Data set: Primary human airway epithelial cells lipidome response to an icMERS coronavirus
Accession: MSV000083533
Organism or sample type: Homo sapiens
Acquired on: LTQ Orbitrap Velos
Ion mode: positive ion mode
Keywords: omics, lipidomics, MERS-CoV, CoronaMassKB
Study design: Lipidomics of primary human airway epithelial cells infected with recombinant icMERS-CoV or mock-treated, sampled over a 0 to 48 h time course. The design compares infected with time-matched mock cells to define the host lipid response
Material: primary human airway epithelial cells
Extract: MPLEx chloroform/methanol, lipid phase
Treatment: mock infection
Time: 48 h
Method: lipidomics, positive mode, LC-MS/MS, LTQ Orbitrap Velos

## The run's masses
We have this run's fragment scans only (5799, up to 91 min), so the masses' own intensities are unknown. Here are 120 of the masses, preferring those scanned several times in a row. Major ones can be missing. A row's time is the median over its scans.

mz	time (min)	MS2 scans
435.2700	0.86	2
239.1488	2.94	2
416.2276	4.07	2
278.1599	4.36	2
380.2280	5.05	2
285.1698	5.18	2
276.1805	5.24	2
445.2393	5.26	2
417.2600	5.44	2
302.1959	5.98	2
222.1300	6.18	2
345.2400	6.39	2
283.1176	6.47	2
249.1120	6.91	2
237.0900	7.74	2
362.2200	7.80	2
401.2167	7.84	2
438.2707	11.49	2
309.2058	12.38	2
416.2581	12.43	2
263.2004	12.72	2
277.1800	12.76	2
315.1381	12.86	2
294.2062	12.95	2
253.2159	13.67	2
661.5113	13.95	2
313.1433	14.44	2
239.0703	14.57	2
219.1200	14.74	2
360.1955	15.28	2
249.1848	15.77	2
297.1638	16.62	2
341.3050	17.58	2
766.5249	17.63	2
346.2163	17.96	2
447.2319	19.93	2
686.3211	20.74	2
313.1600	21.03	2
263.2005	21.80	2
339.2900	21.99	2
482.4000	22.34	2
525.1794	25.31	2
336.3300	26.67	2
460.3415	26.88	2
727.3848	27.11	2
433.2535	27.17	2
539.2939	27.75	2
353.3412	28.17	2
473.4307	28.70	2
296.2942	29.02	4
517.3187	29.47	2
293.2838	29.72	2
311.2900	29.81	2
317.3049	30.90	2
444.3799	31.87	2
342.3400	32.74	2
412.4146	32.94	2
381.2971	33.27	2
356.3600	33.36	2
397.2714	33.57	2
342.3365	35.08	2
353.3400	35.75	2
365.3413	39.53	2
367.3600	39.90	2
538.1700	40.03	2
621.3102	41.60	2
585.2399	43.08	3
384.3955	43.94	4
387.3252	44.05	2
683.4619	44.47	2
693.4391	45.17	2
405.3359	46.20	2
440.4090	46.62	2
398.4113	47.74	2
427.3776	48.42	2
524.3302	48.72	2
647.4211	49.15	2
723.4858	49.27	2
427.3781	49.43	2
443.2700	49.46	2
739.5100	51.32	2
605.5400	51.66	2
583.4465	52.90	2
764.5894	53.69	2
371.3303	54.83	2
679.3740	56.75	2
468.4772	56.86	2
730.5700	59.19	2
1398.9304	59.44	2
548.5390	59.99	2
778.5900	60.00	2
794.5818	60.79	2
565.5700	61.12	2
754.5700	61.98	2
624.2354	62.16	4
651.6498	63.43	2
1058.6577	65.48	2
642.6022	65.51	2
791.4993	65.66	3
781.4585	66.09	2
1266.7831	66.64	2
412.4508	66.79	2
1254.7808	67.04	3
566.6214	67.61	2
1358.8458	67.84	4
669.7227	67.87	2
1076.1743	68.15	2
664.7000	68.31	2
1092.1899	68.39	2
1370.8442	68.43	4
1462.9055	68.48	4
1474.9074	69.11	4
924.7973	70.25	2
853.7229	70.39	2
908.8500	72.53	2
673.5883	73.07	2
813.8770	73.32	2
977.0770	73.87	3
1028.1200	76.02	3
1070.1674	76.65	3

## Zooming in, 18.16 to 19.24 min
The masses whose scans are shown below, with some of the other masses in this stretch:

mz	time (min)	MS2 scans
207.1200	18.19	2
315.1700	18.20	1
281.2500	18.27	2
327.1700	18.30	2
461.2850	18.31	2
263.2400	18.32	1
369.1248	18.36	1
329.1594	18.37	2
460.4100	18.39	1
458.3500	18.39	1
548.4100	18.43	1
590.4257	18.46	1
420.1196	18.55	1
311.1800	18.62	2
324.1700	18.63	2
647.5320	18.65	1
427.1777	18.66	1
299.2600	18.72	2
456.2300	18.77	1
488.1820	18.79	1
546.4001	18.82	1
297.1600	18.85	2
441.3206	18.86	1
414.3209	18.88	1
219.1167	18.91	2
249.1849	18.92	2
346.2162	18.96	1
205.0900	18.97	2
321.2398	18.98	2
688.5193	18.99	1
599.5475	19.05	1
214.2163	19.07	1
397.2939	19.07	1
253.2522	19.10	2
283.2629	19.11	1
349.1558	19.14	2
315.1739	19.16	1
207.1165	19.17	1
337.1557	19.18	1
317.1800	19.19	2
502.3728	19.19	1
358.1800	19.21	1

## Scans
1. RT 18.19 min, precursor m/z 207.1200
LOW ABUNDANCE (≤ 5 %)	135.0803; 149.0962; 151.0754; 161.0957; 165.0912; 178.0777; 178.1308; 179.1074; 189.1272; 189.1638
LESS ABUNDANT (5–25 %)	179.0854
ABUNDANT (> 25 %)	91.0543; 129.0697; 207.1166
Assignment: Fragments with one fitting formula: 91.0543 C7H7+. Commonly read as 91.0543 (benzyl or tropylium), though other structures fit. Candidate ion formulas, none certain: C13H19S+ 0.66.

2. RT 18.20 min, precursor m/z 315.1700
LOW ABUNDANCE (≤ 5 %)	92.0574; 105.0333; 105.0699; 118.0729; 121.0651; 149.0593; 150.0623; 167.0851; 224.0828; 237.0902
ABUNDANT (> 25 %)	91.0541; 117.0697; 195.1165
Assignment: Fragments with one fitting formula: 117.0697 C9H9+, 91.0541 C7H7+. Commonly read as 91.0541 (benzyl or tropylium), though other structures fit.

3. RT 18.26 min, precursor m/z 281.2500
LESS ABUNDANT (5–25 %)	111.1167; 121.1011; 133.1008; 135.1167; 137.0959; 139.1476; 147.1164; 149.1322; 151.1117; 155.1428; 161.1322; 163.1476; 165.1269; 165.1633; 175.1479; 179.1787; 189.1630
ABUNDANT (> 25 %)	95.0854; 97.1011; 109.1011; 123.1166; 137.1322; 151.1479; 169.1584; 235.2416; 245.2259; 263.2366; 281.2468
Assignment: Not annotated.

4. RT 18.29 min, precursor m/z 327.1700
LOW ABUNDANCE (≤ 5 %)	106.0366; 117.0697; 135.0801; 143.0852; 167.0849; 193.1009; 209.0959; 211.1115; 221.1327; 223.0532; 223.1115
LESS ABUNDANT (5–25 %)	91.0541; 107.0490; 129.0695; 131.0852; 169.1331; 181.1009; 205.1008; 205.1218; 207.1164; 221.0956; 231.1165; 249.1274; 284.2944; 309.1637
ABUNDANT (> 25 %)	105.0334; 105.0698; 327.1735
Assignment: Candidate ion formulas, none certain: C19H23N2O3+ 0.59. The first would be C19H22N2O3 as [M+H]+. Assuming C19H23N2O3+: fragment formulas: 231.1165 C18H15+, 205.1218 C13H17O2+, 181.1009 C14H13+, 105.0698 C8H9+, 105.0334 C7H5O+, 91.0541 C7H7+.

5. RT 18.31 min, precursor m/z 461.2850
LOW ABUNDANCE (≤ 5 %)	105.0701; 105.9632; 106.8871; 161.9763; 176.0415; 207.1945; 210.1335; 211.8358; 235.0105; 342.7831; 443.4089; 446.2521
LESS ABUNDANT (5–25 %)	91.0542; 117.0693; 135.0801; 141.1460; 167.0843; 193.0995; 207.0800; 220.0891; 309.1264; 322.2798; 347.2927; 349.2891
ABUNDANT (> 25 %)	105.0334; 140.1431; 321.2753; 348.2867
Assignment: Fragments with one fitting formula: 140.1431 C9H18N+, 117.0693 C9H9+, 91.0542 C7H7+. Commonly read as 91.0542 (benzyl or tropylium), though other structures fit.

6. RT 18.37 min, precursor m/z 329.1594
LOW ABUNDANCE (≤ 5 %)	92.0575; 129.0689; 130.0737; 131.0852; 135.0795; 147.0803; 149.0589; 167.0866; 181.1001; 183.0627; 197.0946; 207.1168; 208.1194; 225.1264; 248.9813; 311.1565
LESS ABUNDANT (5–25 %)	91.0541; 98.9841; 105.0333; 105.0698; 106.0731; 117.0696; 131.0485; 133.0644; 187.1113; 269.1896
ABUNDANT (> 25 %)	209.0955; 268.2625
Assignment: Best ion formula, uncertain: C16H25O7+. This spectrum alone may not be enough to confirm it. Estimated probability 0.65.

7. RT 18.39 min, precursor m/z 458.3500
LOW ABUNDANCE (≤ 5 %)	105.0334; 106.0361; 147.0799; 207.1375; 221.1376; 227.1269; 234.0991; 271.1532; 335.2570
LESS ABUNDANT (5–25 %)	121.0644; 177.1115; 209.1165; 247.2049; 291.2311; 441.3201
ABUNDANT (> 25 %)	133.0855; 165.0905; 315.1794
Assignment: [M+NH4]+ of C25H44O6; a weak lead is CCCCCCC(C)(C)c1ccc(OCCOCCOCCOCCOCCO)cc1 or something close to it. Estimated probability 0.52. Class: Benzene and substituted derivatives.
Chance of each structure for C25H44O6 [M+NH4]+: 0.42 CCCCCCC(C)(C)c1ccc(OCCOCCOCCOCCOCCO)cc1; 0.11 CCCCCCCCCc1ccc(OCCOCCOCCOCCOCCO)cc1; 0.04 CCCCCC(C)(CC)c1ccc(OCCOCCOCCOCCOCCO)cc1; 0.04 CCC(C)CCC(CC)c1ccc(OCCOCCOCCOCCOCCO)cc1; 0.39 something else

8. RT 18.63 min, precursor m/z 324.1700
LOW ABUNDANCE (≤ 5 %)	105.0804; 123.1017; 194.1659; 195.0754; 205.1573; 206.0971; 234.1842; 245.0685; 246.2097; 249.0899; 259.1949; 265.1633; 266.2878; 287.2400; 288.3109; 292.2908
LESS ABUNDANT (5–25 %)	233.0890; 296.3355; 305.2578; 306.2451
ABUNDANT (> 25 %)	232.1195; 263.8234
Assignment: Best ion formula, uncertain: C19H22N3O2+. Estimated probability 0.53.

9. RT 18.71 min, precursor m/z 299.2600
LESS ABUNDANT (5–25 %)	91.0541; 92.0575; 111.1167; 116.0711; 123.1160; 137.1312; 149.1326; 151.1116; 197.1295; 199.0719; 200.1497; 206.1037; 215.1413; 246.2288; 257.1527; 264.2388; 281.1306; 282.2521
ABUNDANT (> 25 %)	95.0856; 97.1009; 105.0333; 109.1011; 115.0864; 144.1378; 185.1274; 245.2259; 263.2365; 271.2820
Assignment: Fragments with one fitting formula: 97.1009 C7H13+, 95.0856 C7H11+, 91.0541 C7H7+. Commonly read as 91.0541 (benzyl or tropylium), though other structures fit.

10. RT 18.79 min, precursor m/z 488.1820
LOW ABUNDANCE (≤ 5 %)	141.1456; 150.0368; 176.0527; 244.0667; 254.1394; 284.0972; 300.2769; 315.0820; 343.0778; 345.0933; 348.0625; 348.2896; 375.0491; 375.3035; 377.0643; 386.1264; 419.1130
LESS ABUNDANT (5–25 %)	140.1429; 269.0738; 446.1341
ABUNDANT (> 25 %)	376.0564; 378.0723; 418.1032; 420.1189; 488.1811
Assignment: Losses from the precursor: C3H6 to 446.1341, C5H8 to 420.1189. Fragments with one fitting formula: 140.1429 C9H18N+.

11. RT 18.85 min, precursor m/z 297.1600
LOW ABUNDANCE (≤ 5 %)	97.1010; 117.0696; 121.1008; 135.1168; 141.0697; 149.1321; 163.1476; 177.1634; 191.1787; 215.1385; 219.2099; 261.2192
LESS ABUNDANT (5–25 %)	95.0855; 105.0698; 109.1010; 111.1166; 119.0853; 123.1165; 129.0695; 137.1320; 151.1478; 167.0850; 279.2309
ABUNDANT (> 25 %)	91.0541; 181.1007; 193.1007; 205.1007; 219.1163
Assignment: Fragments with one fitting formula: 137.1320 C10H17+, 129.0695 C10H9+, 119.0853 C9H11+, 109.1010 C8H13+, 91.0541 C7H7+. Commonly read as 91.0541 (benzyl or tropylium), though other structures fit.

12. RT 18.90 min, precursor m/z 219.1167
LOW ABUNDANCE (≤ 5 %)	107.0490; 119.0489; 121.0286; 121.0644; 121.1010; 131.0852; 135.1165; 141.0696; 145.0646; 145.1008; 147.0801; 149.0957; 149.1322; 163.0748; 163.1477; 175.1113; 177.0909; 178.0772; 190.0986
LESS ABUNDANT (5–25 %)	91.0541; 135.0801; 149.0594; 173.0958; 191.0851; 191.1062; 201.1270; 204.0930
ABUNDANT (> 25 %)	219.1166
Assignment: Losses from the precursor: C2H4 to 191.0851, C6H6 to 141.0696. Fragments: 191.0851 C15H11+, 131.0852 C10H11+, 91.0541 C7H7+. Best ion formula, uncertain: C17H15+.

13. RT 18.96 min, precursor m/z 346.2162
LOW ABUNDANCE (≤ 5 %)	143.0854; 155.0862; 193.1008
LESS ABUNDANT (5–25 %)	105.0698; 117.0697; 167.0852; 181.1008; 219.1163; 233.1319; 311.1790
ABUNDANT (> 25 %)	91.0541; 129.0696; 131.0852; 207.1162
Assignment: Best ion formula, uncertain: C24H28NO+. Estimated probability 0.82.

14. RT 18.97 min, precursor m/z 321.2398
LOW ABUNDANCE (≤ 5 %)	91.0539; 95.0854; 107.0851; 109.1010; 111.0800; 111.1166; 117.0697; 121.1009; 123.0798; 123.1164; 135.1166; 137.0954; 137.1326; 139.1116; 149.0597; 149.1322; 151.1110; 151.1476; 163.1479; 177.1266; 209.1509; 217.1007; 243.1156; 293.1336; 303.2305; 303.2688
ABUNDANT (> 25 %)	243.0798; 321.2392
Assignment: Best ion formula, uncertain: C18H34NaO3+. This spectrum alone may not be enough to confirm it.

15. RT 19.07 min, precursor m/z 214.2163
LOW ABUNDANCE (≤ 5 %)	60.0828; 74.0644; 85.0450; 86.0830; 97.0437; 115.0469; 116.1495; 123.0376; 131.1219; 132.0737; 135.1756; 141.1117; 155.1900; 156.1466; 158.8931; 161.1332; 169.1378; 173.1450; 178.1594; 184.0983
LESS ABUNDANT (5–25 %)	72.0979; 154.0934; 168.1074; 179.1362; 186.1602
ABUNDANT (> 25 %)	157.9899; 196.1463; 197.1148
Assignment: Best ion formula, uncertain: C13H28NO+. Much of the strong signal is not assigned to this ion.

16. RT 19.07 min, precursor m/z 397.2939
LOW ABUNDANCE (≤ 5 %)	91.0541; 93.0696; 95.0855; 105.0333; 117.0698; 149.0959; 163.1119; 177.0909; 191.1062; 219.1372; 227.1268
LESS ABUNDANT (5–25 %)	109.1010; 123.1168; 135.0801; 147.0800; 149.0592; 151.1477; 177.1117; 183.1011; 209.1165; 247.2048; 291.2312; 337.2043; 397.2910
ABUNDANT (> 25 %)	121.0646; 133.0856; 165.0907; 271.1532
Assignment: [M+H]+ of C23H40O5; a weak lead is nonoxynol 4, CCCCCCCCCc1ccc(OCCOCCOCCOCCO)cc1 or something close to it. Estimated probability 0.51.
Chance of each structure for C23H40O5 [M+H]+: 0.08 nonoxynol 4, CCCCCCCCCc1ccc(OCCOCCOCCOCCO)cc1; 0.06 CCCCCCC(C)(C)c1ccc(OCCOCCOCCOCCO)cc1; 0.86 something else

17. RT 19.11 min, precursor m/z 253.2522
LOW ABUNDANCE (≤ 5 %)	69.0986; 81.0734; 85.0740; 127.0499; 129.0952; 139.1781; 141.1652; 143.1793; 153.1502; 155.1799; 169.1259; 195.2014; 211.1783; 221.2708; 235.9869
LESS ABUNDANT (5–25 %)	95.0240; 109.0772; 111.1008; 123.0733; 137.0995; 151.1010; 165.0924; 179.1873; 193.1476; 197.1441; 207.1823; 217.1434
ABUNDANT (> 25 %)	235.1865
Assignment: The ion is C17H33O+. This scan alone may not settle the call. Much of the strong signal is not assigned to this ion.

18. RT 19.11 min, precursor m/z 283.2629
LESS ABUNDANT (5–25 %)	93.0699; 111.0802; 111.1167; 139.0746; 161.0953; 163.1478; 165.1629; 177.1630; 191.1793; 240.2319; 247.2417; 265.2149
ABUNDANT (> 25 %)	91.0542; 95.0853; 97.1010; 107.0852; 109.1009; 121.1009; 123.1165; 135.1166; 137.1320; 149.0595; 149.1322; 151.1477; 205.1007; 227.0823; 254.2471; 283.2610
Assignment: Losses from the precursor: 2 H2O to 247.2417. Assigned product ions: 123.1165 C9H15+, 109.1009 C8H13+, 95.0853 C7H11+. Likely formula C18H34O2 ([M+H]+, ion C18H35O2+). Estimated probability 0.88.

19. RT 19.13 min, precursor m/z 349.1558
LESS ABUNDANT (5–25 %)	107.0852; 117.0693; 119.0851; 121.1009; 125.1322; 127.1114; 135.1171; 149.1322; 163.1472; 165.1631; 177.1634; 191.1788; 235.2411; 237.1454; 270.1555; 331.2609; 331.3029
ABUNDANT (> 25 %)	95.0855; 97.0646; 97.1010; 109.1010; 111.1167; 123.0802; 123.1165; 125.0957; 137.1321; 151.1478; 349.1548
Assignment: Fragments with one fitting formula: 151.1478 C11H19+, 137.1321 C10H17+, 123.1165 C9H15+, 111.1167 C8H15+, 109.1010 C8H13+. Candidate ion formulas, none certain: C19H26O4P+ 0.23; C21H21N2O3+ 0.09.

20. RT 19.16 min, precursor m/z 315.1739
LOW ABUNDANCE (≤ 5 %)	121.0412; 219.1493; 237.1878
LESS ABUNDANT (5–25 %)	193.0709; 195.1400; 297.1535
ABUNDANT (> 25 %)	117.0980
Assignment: Best ion formula, uncertain: C23H23O+. This scan alone may not settle the call. Much of the strong signal is not assigned to this ion.

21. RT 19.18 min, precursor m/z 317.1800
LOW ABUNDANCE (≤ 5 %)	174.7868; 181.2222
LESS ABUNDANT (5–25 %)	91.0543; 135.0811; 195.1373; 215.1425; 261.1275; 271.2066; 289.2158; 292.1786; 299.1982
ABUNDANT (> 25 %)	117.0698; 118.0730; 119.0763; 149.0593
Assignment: Best ion formula, uncertain: C13H25N4O5+. This spectrum alone may not be enough to confirm it. Estimated probability 0.58.
Chance of each structure for C13H24N4O5 [M+H]+: 0.17 Gly-Gln-Ile, CCC(C)C(NC(=O)C(CCC(N)=O)NC(=O)CN)C(=O)O; 0.03 Gly-Gln-Leu, CC(C)CC(NC(=O)C(CCC(N)=O)NC(=O)CN)C(=O)O; 0.80 something else

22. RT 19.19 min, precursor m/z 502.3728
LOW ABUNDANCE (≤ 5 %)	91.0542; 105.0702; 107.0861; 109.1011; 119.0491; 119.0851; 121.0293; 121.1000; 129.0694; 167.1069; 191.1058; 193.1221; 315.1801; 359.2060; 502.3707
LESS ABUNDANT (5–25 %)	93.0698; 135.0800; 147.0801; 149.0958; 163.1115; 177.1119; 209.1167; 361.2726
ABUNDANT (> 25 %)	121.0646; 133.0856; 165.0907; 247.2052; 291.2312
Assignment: Assigned ions: 247.2052 C17H27O+, 209.1167 C12H17O3+, 165.0907 C10H13O2+, 149.0958 C10H13O+, 147.0801 C10H11O+, 121.0646 C8H9O+. [M+NH4]+ of C27H48O7; a weak lead is CCCCCCCCCc1ccc(OCCOCCOCCOCCOCCOCCO)cc1 or something close to it. Estimated probability 0.51. Class: Benzene and substituted derivatives.
Chance of each structure for C27H48O7 [M+NH4]+: 0.20 CCCCCCCCCc1ccc(OCCOCCOCCOCCOCCOCCO)cc1; 0.20 CCCCCCC(C)(C)c1ccc(OCCOCCOCCOCCOCCOCCO)cc1; 0.04 CCC(C)CCC(CC)c1ccc(OCCOCCOCCOCCOCCOCCO)cc1; 0.56 something else

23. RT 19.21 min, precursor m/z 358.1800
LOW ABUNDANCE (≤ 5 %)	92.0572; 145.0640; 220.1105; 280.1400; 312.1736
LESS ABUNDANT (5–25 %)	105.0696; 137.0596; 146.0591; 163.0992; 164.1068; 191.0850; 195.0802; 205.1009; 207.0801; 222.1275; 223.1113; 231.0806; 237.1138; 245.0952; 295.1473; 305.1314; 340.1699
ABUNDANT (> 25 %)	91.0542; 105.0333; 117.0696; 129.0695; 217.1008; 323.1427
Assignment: Best ion formula, uncertain: C24H24NO2+. Estimated probability 0.76.

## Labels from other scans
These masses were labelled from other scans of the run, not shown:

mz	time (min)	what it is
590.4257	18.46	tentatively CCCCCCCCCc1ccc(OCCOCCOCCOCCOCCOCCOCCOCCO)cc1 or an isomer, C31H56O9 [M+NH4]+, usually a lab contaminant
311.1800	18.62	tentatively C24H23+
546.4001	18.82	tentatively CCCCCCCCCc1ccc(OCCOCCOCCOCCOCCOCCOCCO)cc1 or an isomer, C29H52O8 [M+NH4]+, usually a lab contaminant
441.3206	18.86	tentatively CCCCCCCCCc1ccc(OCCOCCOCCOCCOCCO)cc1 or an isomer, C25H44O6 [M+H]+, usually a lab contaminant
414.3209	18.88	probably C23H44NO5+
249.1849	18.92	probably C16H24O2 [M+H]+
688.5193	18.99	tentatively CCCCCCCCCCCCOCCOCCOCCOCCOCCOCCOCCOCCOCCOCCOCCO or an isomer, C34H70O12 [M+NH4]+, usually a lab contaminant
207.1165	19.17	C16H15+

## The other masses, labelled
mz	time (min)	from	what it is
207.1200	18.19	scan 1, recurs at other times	unlabelled (perhaps background, or a peak's tail)
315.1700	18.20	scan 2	unlabelled
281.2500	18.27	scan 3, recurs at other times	unlabelled (perhaps background, or a peak's tail)
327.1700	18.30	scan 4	unlabelled
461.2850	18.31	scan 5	unlabelled
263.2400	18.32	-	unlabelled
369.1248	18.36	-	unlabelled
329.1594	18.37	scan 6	tentatively C16H25O7+
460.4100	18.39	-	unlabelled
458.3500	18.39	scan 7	tentatively CCCCCCC(C)(C)c1ccc(OCCOCCOCCOCCOCCO)cc1 or an isomer, C25H44O6 [M+NH4]+, usually a lab contaminant
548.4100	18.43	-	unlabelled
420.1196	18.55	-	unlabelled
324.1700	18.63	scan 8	tentatively C19H22N3O2+
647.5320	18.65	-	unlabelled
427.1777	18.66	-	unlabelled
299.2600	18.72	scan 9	unlabelled
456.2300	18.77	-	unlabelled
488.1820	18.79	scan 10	unlabelled
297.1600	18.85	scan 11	unlabelled
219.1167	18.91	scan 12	tentatively C17H15+
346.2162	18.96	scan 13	tentatively C24H28NO+
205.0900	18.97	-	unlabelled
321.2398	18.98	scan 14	tentatively C18H34NaO3+
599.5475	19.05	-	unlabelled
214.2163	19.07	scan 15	tentatively C13H28NO+ (the spectrum may be mixed)
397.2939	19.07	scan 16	tentatively nonoxynol 4 or an isomer, C23H40O5 [M+H]+, usually a lab contaminant
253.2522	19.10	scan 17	probably C17H33O+ (the spectrum may be mixed)
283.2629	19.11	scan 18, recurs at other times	probably C18H34O2 [M+H]+ (perhaps background, or a peak's tail)
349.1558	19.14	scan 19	unlabelled
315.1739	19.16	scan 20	tentatively C23H23O+ (the spectrum may be mixed)
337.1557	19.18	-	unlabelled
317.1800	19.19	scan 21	tentatively C13H25N4O5+
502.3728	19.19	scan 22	tentatively CCCCCCCCCc1ccc(OCCOCCOCCOCCOCCOCCO)cc1 or an isomer, C27H48O7 [M+NH4]+, usually a lab contaminant
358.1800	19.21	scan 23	tentatively C24H24NO2+